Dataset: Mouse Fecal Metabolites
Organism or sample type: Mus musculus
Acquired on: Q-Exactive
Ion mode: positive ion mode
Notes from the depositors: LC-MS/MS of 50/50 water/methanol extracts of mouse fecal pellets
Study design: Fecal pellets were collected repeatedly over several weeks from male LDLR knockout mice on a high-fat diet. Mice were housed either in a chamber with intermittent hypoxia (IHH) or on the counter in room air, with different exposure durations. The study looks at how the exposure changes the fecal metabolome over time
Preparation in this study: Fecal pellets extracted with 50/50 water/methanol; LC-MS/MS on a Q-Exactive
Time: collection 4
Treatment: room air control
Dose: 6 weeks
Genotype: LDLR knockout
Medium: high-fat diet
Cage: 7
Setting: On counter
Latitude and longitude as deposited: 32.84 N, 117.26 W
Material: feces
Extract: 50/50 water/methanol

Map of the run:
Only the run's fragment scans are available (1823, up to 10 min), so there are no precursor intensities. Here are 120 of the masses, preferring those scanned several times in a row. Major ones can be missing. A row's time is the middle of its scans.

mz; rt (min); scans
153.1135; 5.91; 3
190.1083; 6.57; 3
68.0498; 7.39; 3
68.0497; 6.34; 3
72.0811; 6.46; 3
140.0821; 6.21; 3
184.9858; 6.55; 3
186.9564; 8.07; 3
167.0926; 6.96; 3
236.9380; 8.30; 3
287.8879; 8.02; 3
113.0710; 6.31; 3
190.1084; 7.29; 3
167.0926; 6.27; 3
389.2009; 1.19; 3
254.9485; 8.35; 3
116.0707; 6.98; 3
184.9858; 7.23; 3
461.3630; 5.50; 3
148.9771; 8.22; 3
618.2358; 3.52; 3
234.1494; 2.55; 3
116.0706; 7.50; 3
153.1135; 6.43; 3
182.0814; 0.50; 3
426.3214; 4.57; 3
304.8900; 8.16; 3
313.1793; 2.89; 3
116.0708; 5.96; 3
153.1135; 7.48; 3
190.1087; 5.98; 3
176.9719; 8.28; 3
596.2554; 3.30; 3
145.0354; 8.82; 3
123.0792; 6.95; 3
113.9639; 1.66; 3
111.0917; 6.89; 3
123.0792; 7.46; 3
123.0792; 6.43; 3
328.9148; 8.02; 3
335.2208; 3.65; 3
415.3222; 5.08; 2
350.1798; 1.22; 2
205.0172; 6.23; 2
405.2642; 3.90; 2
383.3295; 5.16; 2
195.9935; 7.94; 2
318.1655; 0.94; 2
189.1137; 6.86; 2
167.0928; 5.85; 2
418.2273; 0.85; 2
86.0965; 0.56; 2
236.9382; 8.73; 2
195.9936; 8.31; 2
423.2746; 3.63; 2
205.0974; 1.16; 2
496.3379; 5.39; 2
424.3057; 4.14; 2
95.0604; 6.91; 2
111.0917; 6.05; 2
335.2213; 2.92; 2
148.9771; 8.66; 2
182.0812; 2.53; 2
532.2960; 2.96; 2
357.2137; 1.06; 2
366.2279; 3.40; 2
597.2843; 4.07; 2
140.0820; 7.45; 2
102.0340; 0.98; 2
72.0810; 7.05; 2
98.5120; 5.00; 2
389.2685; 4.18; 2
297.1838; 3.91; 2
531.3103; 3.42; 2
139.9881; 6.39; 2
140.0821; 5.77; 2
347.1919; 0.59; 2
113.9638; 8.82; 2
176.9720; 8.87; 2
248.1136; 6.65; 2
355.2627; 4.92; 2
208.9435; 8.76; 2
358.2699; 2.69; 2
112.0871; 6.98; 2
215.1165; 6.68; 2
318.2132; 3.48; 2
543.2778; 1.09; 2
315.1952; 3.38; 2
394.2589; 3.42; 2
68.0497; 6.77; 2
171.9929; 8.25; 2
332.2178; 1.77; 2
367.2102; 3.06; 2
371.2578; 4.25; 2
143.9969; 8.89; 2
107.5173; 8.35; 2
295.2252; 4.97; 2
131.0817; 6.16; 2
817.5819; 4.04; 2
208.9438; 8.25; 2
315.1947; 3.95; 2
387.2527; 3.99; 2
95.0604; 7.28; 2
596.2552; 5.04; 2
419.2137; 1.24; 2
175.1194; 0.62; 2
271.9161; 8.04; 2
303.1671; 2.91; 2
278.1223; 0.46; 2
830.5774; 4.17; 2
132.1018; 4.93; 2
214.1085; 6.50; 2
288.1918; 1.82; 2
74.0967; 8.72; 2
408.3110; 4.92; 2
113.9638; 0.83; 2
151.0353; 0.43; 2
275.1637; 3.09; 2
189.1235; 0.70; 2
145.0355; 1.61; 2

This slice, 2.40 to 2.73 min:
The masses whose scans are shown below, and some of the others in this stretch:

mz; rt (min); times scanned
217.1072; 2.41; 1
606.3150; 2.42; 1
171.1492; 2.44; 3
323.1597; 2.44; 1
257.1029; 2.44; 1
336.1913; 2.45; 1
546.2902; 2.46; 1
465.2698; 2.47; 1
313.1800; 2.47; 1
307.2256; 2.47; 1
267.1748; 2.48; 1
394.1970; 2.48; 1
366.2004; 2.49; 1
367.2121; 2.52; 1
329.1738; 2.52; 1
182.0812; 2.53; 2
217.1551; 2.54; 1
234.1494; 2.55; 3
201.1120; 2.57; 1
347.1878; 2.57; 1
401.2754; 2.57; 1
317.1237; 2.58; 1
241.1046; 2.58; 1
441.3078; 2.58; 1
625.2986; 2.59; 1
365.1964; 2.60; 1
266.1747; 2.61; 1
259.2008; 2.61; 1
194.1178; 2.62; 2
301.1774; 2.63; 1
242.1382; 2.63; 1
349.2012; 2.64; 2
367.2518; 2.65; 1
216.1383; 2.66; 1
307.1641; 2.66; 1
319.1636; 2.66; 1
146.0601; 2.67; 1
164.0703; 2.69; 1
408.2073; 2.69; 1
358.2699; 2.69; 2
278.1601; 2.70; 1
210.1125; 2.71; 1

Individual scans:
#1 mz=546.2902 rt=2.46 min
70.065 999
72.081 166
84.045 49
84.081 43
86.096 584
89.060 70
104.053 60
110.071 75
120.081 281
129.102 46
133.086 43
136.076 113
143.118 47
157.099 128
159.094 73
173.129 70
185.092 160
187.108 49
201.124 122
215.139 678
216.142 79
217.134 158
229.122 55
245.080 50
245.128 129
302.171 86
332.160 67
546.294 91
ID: C27H40N5O7+; most likely C27H39N5O7 as [M+H]+. No structure assigned. Confidence 0.97.
Possible structures for C27H39N5O7 [M+H]+ (probability): CC(C)C(NC(=O)C1CCCN1C(=O)C(CO)NC(=O)C1CCCN1C(=O)C(N)Cc1ccccc1)C(=O)O (in silico) 0.22; other 0.78
Assigned peaks: 546.294 C27H40N5O7+ (precursor); 332.160 C17H22N3O4+; 302.171 C13H24N3O5+; 245.128 C14H17N2O2+; 245.080 C14H13O4+; 229.122 C15H17O2+; 217.134 C13H17N2O+; 215.139 C10H19N2O3+; 201.124 C9H17N2O3+; 187.108 C8H15N2O3+; 185.092 C8H13N2O3+; 173.129 C8H17N2O2+; 143.118 C7H15N2O+; 136.076 C8H10NO+; 129.102 C6H13N2O+; 120.081 C8H10N+; 110.071 C5H8N3+; 86.096 C5H12N+; 84.081 C5H10N+; 84.045 C4H6NO+; 72.081 C4H10N+; 70.065 C4H8N+

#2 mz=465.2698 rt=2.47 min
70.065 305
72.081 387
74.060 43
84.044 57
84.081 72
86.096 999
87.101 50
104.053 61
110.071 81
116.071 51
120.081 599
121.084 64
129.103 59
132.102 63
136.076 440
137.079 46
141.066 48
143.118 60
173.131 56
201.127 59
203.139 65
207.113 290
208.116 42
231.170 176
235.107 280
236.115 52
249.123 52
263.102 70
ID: C23H37N4O6+; most likely C23H36N4O6 as [M+H]+. No structure assigned. Confidence 0.94.
Assigned peaks: 263.102 C13H15N2O4+; 249.123 C13H17N2O3+; 236.115 C9H18NO6+; 235.107 C12H15N2O3+; 231.170 C11H23N2O3+; 207.113 C11H15N2O2+; 203.139 C9H19N2O3+; 201.127 C14H17O+; 143.118 C7H15N2O+; 141.066 C6H9N2O2+; 136.076 C8H10NO+; 132.102 C6H14NO2+; 129.103 C6H13N2O+; 120.081 C8H10N+; 116.071 C5H10NO2+; 110.071 C5H8N3+; 86.096 C5H12N+; 84.081 C5H10N+; 84.044 C4H6NO+; 74.060 C3H8NO+; 72.081 C4H10N+; 70.065 C4H8N+

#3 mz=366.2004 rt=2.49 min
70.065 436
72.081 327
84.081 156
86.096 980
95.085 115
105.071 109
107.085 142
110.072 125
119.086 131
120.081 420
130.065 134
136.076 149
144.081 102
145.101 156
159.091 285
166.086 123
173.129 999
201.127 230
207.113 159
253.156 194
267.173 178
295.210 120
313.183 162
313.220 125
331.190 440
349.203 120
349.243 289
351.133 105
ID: C18H28N3O5+; most likely C18H27N3O5 as [M+H]+. No structure assigned. This scan alone may not settle the call. Confidence 0.74.
Possible structures for C18H27N3O5 [M+H]+ (probability): Ser-Ile-Phe, CCC(C)C(NC(=O)C(N)CO)C(=O)NC(Cc1ccccc1)C(=O)O 0.17; Ser-Leu-Phe, CC(C)CC(NC(=O)C(N)CO)C(=O)NC(Cc1ccccc1)C(=O)O 0.09; other 0.74
Assigned peaks: 331.190 C18H25N3O3+•; 267.173 C17H21N3+•; 253.156 C13H21N2O3+ loss of C5H7NO2; 207.113 C11H15N2O2+ loss of C7H13NO3; 201.127 C14H17O+ loss of C4H11N3O4; 173.129 C8H17N2O2+ loss of C10H11NO3; 166.086 C9H12NO2+; 159.091 C10H11N2+; 145.101 C11H13+; 144.081 C10H10N+; 136.076 C8H10NO+; 130.065 C9H8N+; 120.081 C8H10N+; 119.086 C9H11+; 110.072 C5H8N3+; 107.085 C8H11+; 105.071 C8H9+; 95.085 C7H11+; 86.096 C5H12N+; 84.081 C5H10N+; 72.081 C4H10N+; 70.065 C4H8N+

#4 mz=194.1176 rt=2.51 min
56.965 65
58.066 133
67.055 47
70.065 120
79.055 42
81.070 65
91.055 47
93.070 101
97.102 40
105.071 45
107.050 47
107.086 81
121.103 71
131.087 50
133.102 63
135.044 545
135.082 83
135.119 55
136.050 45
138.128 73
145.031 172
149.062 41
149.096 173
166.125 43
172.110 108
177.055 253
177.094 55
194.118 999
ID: C11H16NO2+; most likely C11H15NO2 as [M+H]+. No structure assigned. Confidence 0.87.
Assigned peaks: 194.118 C11H16NO2+ (precursor); 149.096 C10H13O+ loss of CH3NO; 138.128 C9H16N+ loss of C2O2; 135.044 C8H7O2+ loss of C3H9N; 133.102 C10H13+ loss of CH3NO2; 107.086 C8H11+ loss of C3H5NO2; 107.050 C7H7O+ loss of C4H9NO; 97.102 C7H13+ loss of C4H3NO2; 93.070 C7H9+ loss of C4H7NO2; 91.055 C7H7+ loss of C4H9NO2; 81.070 C6H9+ loss of C5H7NO2; 79.055 C6H7+ loss of C5H9NO2; 70.065 C4H8N+ loss of C7H8O2; 67.055 C5H7+ loss of C6H9NO2; 58.066 C3H8N+ loss of C8H8O2

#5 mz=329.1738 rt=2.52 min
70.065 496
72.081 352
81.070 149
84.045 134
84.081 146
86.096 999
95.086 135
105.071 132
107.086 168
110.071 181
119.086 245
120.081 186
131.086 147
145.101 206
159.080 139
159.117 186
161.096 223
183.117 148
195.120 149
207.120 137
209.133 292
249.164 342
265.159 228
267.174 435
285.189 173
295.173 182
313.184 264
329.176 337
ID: Losses from the precursor: CH2O2 + H2O to 265.159, C6H10O4 to 183.117. Fragments with one fitting formula: 159.117 C12H15+, 145.101 C11H13+, 131.086 C10H11+, 120.081 C8H10N+, 119.086 C9H11+, 107.086 C8H11+, 105.071 C8H9+, 95.086 C7H11+, 86.096 C5H12N+, 84.081 C5H10N+, 84.045 C4H6NO+, 81.070 C6H9+, 72.081 C4H10N+, 70.065 C4H8N+. Often a marker: 120.081 (phenylalanine immonium), 86.096 (leucine or isoleucine immonium), 70.065 (proline immonium); isomers are possible.

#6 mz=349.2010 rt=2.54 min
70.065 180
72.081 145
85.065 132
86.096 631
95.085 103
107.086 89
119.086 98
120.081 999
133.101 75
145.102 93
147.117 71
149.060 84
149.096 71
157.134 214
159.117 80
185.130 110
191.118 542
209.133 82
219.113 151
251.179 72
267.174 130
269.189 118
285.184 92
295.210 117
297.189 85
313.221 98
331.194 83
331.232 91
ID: Fragments with one fitting formula: 159.117 C12H15+, 147.117 C11H15+, 145.102 C11H13+, 133.101 C10H13+, 120.081 C8H10N+, 119.086 C9H11+, 107.086 C8H11+, 95.085 C7H11+, 86.096 C5H12N+, 72.081 C4H10N+, 70.065 C4H8N+. Often a marker: 120.081 (phenylalanine immonium), 86.096 (leucine or isoleucine immonium), 70.065 (proline immonium); isomers are possible.

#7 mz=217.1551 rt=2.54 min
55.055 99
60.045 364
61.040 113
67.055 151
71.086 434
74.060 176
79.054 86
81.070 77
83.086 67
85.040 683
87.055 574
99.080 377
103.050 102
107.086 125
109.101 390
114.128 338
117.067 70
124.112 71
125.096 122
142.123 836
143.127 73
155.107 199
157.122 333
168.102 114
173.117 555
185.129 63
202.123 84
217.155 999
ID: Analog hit: prima-1 | O=C1C2CCN(CC2)C1(CO)CO | [M+NH4]+ | delta +14.0157 | +CH2. Likely C10H17NO3, observed as [M+NH4]+. The formula is firmer than the structure.
Assigned peaks: 217.155 C10H21N2O3+ (precursor); 185.129 C9H17N2O2+ loss of CH4O; 168.102 C9H14NO2+; 157.122 C9H17O2+ loss of CH4N2O; 142.123 C8H16NO+ loss of C2H5NO2; 125.096 C8H13O+ loss of C2H8N2O2; 124.112 C8H14N+ loss of C2H7NO3; 114.128 C7H16N+ loss of C3H5NO3; 107.086 C8H11+; 103.050 C3H7N2O2+ loss of C7H14O; 99.080 C6H11O+ loss of C4H10N2O2; 87.055 C3H7N2O+ loss of C7H14O2; 85.040 C3H5N2O+ loss of C7H16O2; 83.086 C6H11+ loss of C4H10N2O3; 81.070 C6H9+ loss of C4H12N2O3; 79.054 C6H7+; 74.060 C3H8NO+ loss of C7H13NO2; 71.086 C5H11+ loss of C5H10N2O3; 60.045 C2H6NO+ loss of C8H15NO2; 55.055 C4H7+ loss of C6H14N2O3

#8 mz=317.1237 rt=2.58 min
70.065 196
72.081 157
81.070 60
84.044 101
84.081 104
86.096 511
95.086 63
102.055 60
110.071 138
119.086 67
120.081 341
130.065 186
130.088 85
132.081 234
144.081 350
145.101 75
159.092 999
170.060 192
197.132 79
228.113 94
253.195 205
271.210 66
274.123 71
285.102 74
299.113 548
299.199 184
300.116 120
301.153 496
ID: Best ion formula, uncertain: C15H17N4O4+. Confidence 0.52.
Assigned peaks: 299.113 C15H15N4O3+ loss of H2O; 228.113 C13H14N3O+ loss of C2H3NO3; 170.060 C11H8NO+ loss of C4H9N3O3; 159.092 C10H11N2+ loss of C5H6N2O4; 145.101 C11H13+ loss of C4H4N4O4; 144.081 C10H10N+ loss of C5H7N3O4; 132.081 C9H10N+ loss of C6H7N3O4; 130.065 C9H8N+ loss of C6H9N3O4; 120.081 C8H10N+ loss of C7H7N3O4; 119.086 C9H11+ loss of C6H6N4O4; 110.071 C5H8N3+; 102.055 C4H8NO2+; 95.086 C7H11+; 86.096 C5H12N+; 84.081 C5H10N+; 84.044 C4H6NO+; 81.070 C6H9+; 72.081 C4H10N+; 70.065 C4H8N+

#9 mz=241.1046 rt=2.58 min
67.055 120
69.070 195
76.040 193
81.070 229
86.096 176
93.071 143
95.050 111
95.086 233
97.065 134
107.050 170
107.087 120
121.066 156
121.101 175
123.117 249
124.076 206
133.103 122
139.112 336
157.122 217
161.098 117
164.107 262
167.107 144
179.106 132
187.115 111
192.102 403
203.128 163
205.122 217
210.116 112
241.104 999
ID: Fragments with one fitting formula: 95.086 C7H11+, 86.096 C5H12N+, 81.070 C6H9+, 76.040 C2H6NO2+, 69.070 C5H9+, 67.055 C5H7+. Often a marker: 86.096 (leucine or isoleucine immonium); isomers are possible.

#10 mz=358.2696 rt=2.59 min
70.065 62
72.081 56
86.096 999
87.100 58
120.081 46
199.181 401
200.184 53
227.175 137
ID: C18H36N3O4+; most likely C18H35N3O4 as [M+H]+. No structure assigned. Confidence 0.98.
Possible structures for C18H35N3O4 [M+H]+ (probability): Leu-leu-leu, CC(C)CC(N)C(=O)NC(CC(C)C)C(=O)NC(CC(C)C)C(=O)O 0.15; Ile-Ile-Ile, CCC(C)C(N)C(=O)NC(C(=O)NC(C(=O)O)C(C)CC)C(C)CC 0.04; other 0.81
Assigned peaks: 227.175 C12H23N2O2+ loss of C6H13NO2; 199.181 C11H23N2O+ loss of C7H13NO3; 120.081 C8H10N+; 86.096 C5H12N+; 72.081 C4H10N+; 70.065 C4H8N+

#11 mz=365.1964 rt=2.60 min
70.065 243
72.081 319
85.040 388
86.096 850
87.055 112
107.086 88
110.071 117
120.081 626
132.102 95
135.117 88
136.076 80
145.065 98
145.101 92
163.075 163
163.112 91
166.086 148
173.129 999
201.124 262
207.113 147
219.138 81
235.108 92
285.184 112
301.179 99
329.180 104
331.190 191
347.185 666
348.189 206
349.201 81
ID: Formula candidates: C21H25N4O2+, score 0.42. Losses from the precursor: H2O to 347.185. Fragments with one fitting formula: 145.101 C11H13+, 135.117 C10H15+, 120.081 C8H10N+, 107.086 C8H11+, 87.055 C3H7N2O+, 86.096 C5H12N+, 85.040 C3H5N2O+, 72.081 C4H10N+, 70.065 C4H8N+. Often a marker: 120.081 (phenylalanine immonium), 86.096 (leucine or isoleucine immonium), 70.065 (proline immonium); isomers are possible.

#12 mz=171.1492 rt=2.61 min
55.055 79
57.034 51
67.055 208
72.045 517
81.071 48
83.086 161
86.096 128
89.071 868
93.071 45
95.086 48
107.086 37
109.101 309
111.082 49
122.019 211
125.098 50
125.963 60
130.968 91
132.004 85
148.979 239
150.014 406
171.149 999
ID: [M+H]+ of C9H18N2O; best candidate, uncertain: 3-Cyclohexyl-1,1-dimethylurea, CN(C)C(=O)NC1CCCCC1. Confidence 0.61.
Possible structures for C9H18N2O [M+H]+ (probability): 3-Cyclohexyl-1,1-dimethylurea, CN(C)C(=O)NC1CCCCC1 0.61; other 0.39
Assigned peaks: 171.149 C9H19N2O+ (precursor); 111.082 C7H11O+ loss of C2H8N2; 109.101 C8H13+ loss of CH6N2O; 107.086 C8H11+; 95.086 C7H11+ loss of C2H8N2O; 93.071 C7H9+; 89.071 C3H9N2O+ loss of C6H10; 86.096 C5H12N+ loss of C4H7NO; 83.086 C6H11+ loss of C3H8N2O; 81.071 C6H9+ loss of C3H10N2O; 72.045 C3H6NO+ loss of C6H13N; 67.055 C5H7+ loss of C4H12N2O; 57.034 C3H5O+ loss of C6H14N2; 55.055 C4H7+ loss of C5H12N2O

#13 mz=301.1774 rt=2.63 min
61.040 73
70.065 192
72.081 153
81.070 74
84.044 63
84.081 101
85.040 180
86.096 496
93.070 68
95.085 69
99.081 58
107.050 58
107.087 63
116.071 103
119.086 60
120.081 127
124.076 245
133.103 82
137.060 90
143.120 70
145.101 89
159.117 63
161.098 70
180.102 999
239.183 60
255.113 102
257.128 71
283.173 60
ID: Best ion formula, uncertain: C14H25N2O5+. May be an in-source fragment. Confidence 0.75.
Assigned peaks: 180.102 C10H14NO2+ loss of C4H11NO3; 159.117 C12H15+; 145.101 C11H13+; 137.060 C8H9O2+ loss of C6H16N2O3; 124.076 C7H10NO+ loss of C7H15NO4; 120.081 C8H10N+ loss of C6H15NO5; 119.086 C9H11+ loss of C5H14N2O5; 116.071 C5H10NO2+ loss of C9H15NO3; 107.087 C8H11+ loss of C6H14N2O5; 107.050 C7H7O+ loss of C7H18N2O4; 99.081 C6H11O+; 95.085 C7H11+; 93.070 C7H9+; 86.096 C5H12N+; 85.040 C3H5N2O+; 84.081 C5H10N+; 84.044 C4H6NO+; 81.070 C6H9+; 72.081 C4H10N+; 70.065 C4H8N+

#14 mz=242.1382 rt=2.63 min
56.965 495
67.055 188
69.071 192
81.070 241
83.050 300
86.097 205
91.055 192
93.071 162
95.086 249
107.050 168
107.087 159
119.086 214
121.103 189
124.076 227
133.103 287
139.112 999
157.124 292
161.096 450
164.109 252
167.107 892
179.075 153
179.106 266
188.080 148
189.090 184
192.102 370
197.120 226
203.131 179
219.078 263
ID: Tentatively 10-(carboxymethylamino)-10-oxodecanoic acid, O=C(O)CCCCCCCCC(=O)NCC(=O)O or a related isomer (C12H21NO5, [M+H-H2O]+). Confidence 0.50.
Possible structures for C12H21NO5 [M+H-H2O]+ (probability): 10-(carboxymethylamino)-10-oxodecanoic acid, O=C(O)CCCCCCCCC(=O)NCC(=O)O 0.39; other 0.61
Assigned peaks: 192.102 C11H14NO2+; 179.106 C11H15O2+ loss of CH5NO2; 167.107 C10H15O2+ loss of C2H5NO2; 161.096 C11H13O+; 139.112 C9H15O+ loss of C3H5NO3; 124.076 C7H10NO+ loss of C5H10O3; 119.086 C9H11+ loss of C3H9NO4; 107.087 C8H11+ loss of C4H9NO4; 107.050 C7H7O+ loss of C5H13NO3; 95.086 C7H11+ loss of C5H9NO4; 93.071 C7H9+ loss of C5H11NO4; 91.055 C7H7+ loss of C5H13NO4; 86.097 C5H12N+ loss of C7H8O4; 83.050 C5H7O+ loss of C7H13NO3; 81.070 C6H9+ loss of C6H11NO4; 69.071 C5H9+ loss of C7H11NO4; 67.055 C5H7+ loss of C7H13NO4

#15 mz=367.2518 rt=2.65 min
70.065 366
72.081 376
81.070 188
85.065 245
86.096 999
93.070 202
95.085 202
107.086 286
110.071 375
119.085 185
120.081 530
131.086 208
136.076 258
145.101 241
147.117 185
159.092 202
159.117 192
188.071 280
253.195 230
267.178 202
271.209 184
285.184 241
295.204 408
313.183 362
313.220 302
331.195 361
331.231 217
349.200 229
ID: Losses from the precursor: 2 H2O to 331.231, 3 H2O to 313.220. Fragments with one fitting formula: 159.117 C12H15+, 159.092 C10H11N2+, 147.117 C11H15+, 145.101 C11H13+, 131.086 C10H11+, 120.081 C8H10N+, 119.085 C9H11+, 107.086 C8H11+, 95.085 C7H11+, 93.070 C7H9+, 86.096 C5H12N+, 81.070 C6H9+, 72.081 C4H10N+, 70.065 C4H8N+. Often a marker: 159.092 (tryptophan immonium), 120.081 (phenylalanine immonium), 86.096 (leucine or isoleucine immonium); isomers are possible.

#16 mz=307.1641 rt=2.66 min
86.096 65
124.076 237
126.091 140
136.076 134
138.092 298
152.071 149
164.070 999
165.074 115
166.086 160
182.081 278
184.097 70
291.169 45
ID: Formula candidates: C16H23N2O4+, score 0.84. Top candidate: [M+H]+ of C16H22N2O4. Under C16H23N2O4+: assigned ions: 184.097 C9H14NO3+, 182.081 C9H12NO3+, 166.086 C9H12NO2+, 164.070 C9H10NO2+, 152.071 C8H10NO2+, 138.092 C8H12NO+, 136.076 C8H10NO+, 126.091 C7H12NO+, 124.076 C7H10NO+, 86.096 C5H12N+.

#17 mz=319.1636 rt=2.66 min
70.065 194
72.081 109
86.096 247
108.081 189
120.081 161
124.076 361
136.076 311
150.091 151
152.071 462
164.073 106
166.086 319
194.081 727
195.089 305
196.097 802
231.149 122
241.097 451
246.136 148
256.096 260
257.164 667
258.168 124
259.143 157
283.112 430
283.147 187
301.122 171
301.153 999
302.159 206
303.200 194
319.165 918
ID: Best ion formula, uncertain: C17H23N2O4+. This scan alone may not settle the call. Confidence 0.90.
Assigned peaks: 319.165 C17H23N2O4+ (precursor); 301.153 C17H21N2O3+ loss of H2O; 259.143 C15H19N2O2+ loss of C2H4O2; 257.164 C16H21N2O+ loss of CH2O3; 256.096 C15H14NO3+; 246.136 C14H18N2O2+•; 241.097 C14H13N2O2+; 231.149 C14H19N2O+ loss of C3H4O3; 196.097 C10H14NO3+ loss of C7H9NO; 195.089 C10H13NO3+•; 194.081 C10H12NO3+ loss of C7H11NO; 166.086 C9H12NO2+ loss of C8H11NO2; 152.071 C8H10NO2+ loss of C9H13NO2; 150.091 C9H12NO+ loss of C8H11NO3; 136.076 C8H10NO+ loss of C9H13NO3; 124.076 C7H10NO+ loss of C10H13NO3; 120.081 C8H10N+ loss of C9H13NO4; 108.081 C7H10N+; 86.096 C5H12N+; 72.081 C4H10N+; 70.065 C4H8N+

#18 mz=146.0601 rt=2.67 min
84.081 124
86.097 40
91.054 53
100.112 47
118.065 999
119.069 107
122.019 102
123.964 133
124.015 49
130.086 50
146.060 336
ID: Composition C9H8NO+; not identified further. Confidence 0.98. Class: Indoles and derivatives. This scan alone may not settle the call.
Assigned peaks: 146.060 C9H8NO+ (precursor); 118.065 C8H8N+ loss of CO; 91.054 C7H7+ loss of C2HNO

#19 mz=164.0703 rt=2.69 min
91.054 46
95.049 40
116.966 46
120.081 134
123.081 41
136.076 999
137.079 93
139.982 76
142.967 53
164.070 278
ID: Tentatively Tyrosine, NC(Cc1ccc(O)cc1)C(=O)O or a related isomer (C9H11NO3, [M+H-H2O]+). Confidence 0.58.
Possible structures for C9H11NO3 [M+H-H2O]+ (probability): Tyrosine, NC(Cc1ccc(O)cc1)C(=O)O 0.07; 3-Hydroxyphenylalanine, NC(Cc1cccc(O)c1)C(=O)O 0.03; other 0.90
Assigned peaks: 164.070 C9H10NO2+ (precursor); 136.076 C8H10NO+ loss of CO; 120.081 C8H10N+ loss of CO2; 95.049 C6H7O+ loss of C3H3NO; 91.054 C7H7+ loss of C2H3NO2

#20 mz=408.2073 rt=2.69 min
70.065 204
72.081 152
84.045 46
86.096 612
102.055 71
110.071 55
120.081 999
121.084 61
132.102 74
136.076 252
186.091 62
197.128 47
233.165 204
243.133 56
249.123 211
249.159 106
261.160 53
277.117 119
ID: Fragments with one fitting formula: 120.081 C8H10N+, 102.055 C4H8NO2+, 86.096 C5H12N+, 72.081 C4H10N+, 70.065 C4H8N+. Often a marker: 120.081 (phenylalanine immonium), 86.096 (leucine or isoleucine immonium), 70.065 (proline immonium); isomers are possible.

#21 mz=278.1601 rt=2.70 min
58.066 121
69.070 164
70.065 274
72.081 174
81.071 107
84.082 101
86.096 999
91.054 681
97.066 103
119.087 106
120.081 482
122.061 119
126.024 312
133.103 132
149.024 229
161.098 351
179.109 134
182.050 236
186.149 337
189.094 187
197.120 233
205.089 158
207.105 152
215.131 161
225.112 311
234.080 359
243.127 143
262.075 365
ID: Composition C12H24NO6+; not identified further. This scan alone may not settle the call. Confidence 0.96.
Assigned peaks: 225.112 C12H17O4+ loss of 2 H2O + NH3; 186.149 C10H20NO2+ loss of C2H4O4; 149.024 C8H5O3+; 97.066 C6H9O+ loss of C6H15NO5; 91.054 C7H7+; 81.071 C6H9+ loss of C6H15NO6; 69.070 C5H9+

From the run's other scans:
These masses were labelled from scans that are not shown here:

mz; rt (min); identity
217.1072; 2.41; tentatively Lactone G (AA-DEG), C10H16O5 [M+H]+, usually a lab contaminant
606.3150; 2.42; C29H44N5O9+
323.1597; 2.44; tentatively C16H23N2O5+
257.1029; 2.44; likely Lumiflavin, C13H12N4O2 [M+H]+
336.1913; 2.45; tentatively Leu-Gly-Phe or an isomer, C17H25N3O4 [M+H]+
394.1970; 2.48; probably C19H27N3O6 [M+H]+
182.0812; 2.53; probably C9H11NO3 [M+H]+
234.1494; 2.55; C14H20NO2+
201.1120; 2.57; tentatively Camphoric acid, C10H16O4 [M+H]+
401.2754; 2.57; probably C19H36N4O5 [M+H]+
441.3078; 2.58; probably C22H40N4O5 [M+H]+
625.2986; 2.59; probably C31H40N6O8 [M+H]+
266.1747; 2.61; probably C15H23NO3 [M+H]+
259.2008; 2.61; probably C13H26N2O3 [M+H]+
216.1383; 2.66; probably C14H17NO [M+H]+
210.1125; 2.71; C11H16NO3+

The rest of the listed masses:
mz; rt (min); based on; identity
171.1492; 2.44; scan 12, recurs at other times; tentatively 3-Cyclohexyl-1,1-dimethylurea, C9H18N2O [M+H]+ (perhaps background, or a peak's tail)
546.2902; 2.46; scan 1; probably C27H39N5O7 [M+H]+
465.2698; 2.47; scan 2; probably C23H36N4O6 [M+H]+
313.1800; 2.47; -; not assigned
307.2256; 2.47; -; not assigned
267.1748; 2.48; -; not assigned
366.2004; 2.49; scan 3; probably C18H27N3O5 [M+H]+
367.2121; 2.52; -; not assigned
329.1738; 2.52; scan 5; not assigned
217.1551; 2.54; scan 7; probably C10H17NO3 [M+NH4]+
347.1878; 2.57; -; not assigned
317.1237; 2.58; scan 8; tentatively C15H17N4O4+
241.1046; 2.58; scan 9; not assigned
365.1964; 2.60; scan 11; not assigned
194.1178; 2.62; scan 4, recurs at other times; probably C11H15NO2 [M+H]+ (perhaps background, or a peak's tail)
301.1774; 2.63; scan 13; tentatively C14H25N2O5+
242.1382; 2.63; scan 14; tentatively 10-(carboxymethylamino)-10-oxodecanoic acid or an isomer, C12H21NO5 [M+H-H2O]+
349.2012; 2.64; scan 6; not assigned
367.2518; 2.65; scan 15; not assigned
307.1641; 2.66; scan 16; not assigned
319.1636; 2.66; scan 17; tentatively C17H23N2O4+
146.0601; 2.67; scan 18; probably C9H8NO+
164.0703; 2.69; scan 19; tentatively Tyrosine or an isomer, C9H11NO3 [M+H-H2O]+
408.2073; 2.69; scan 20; not assigned
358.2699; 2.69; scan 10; probably C18H35N3O4 [M+H]+
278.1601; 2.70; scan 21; probably C12H24NO6+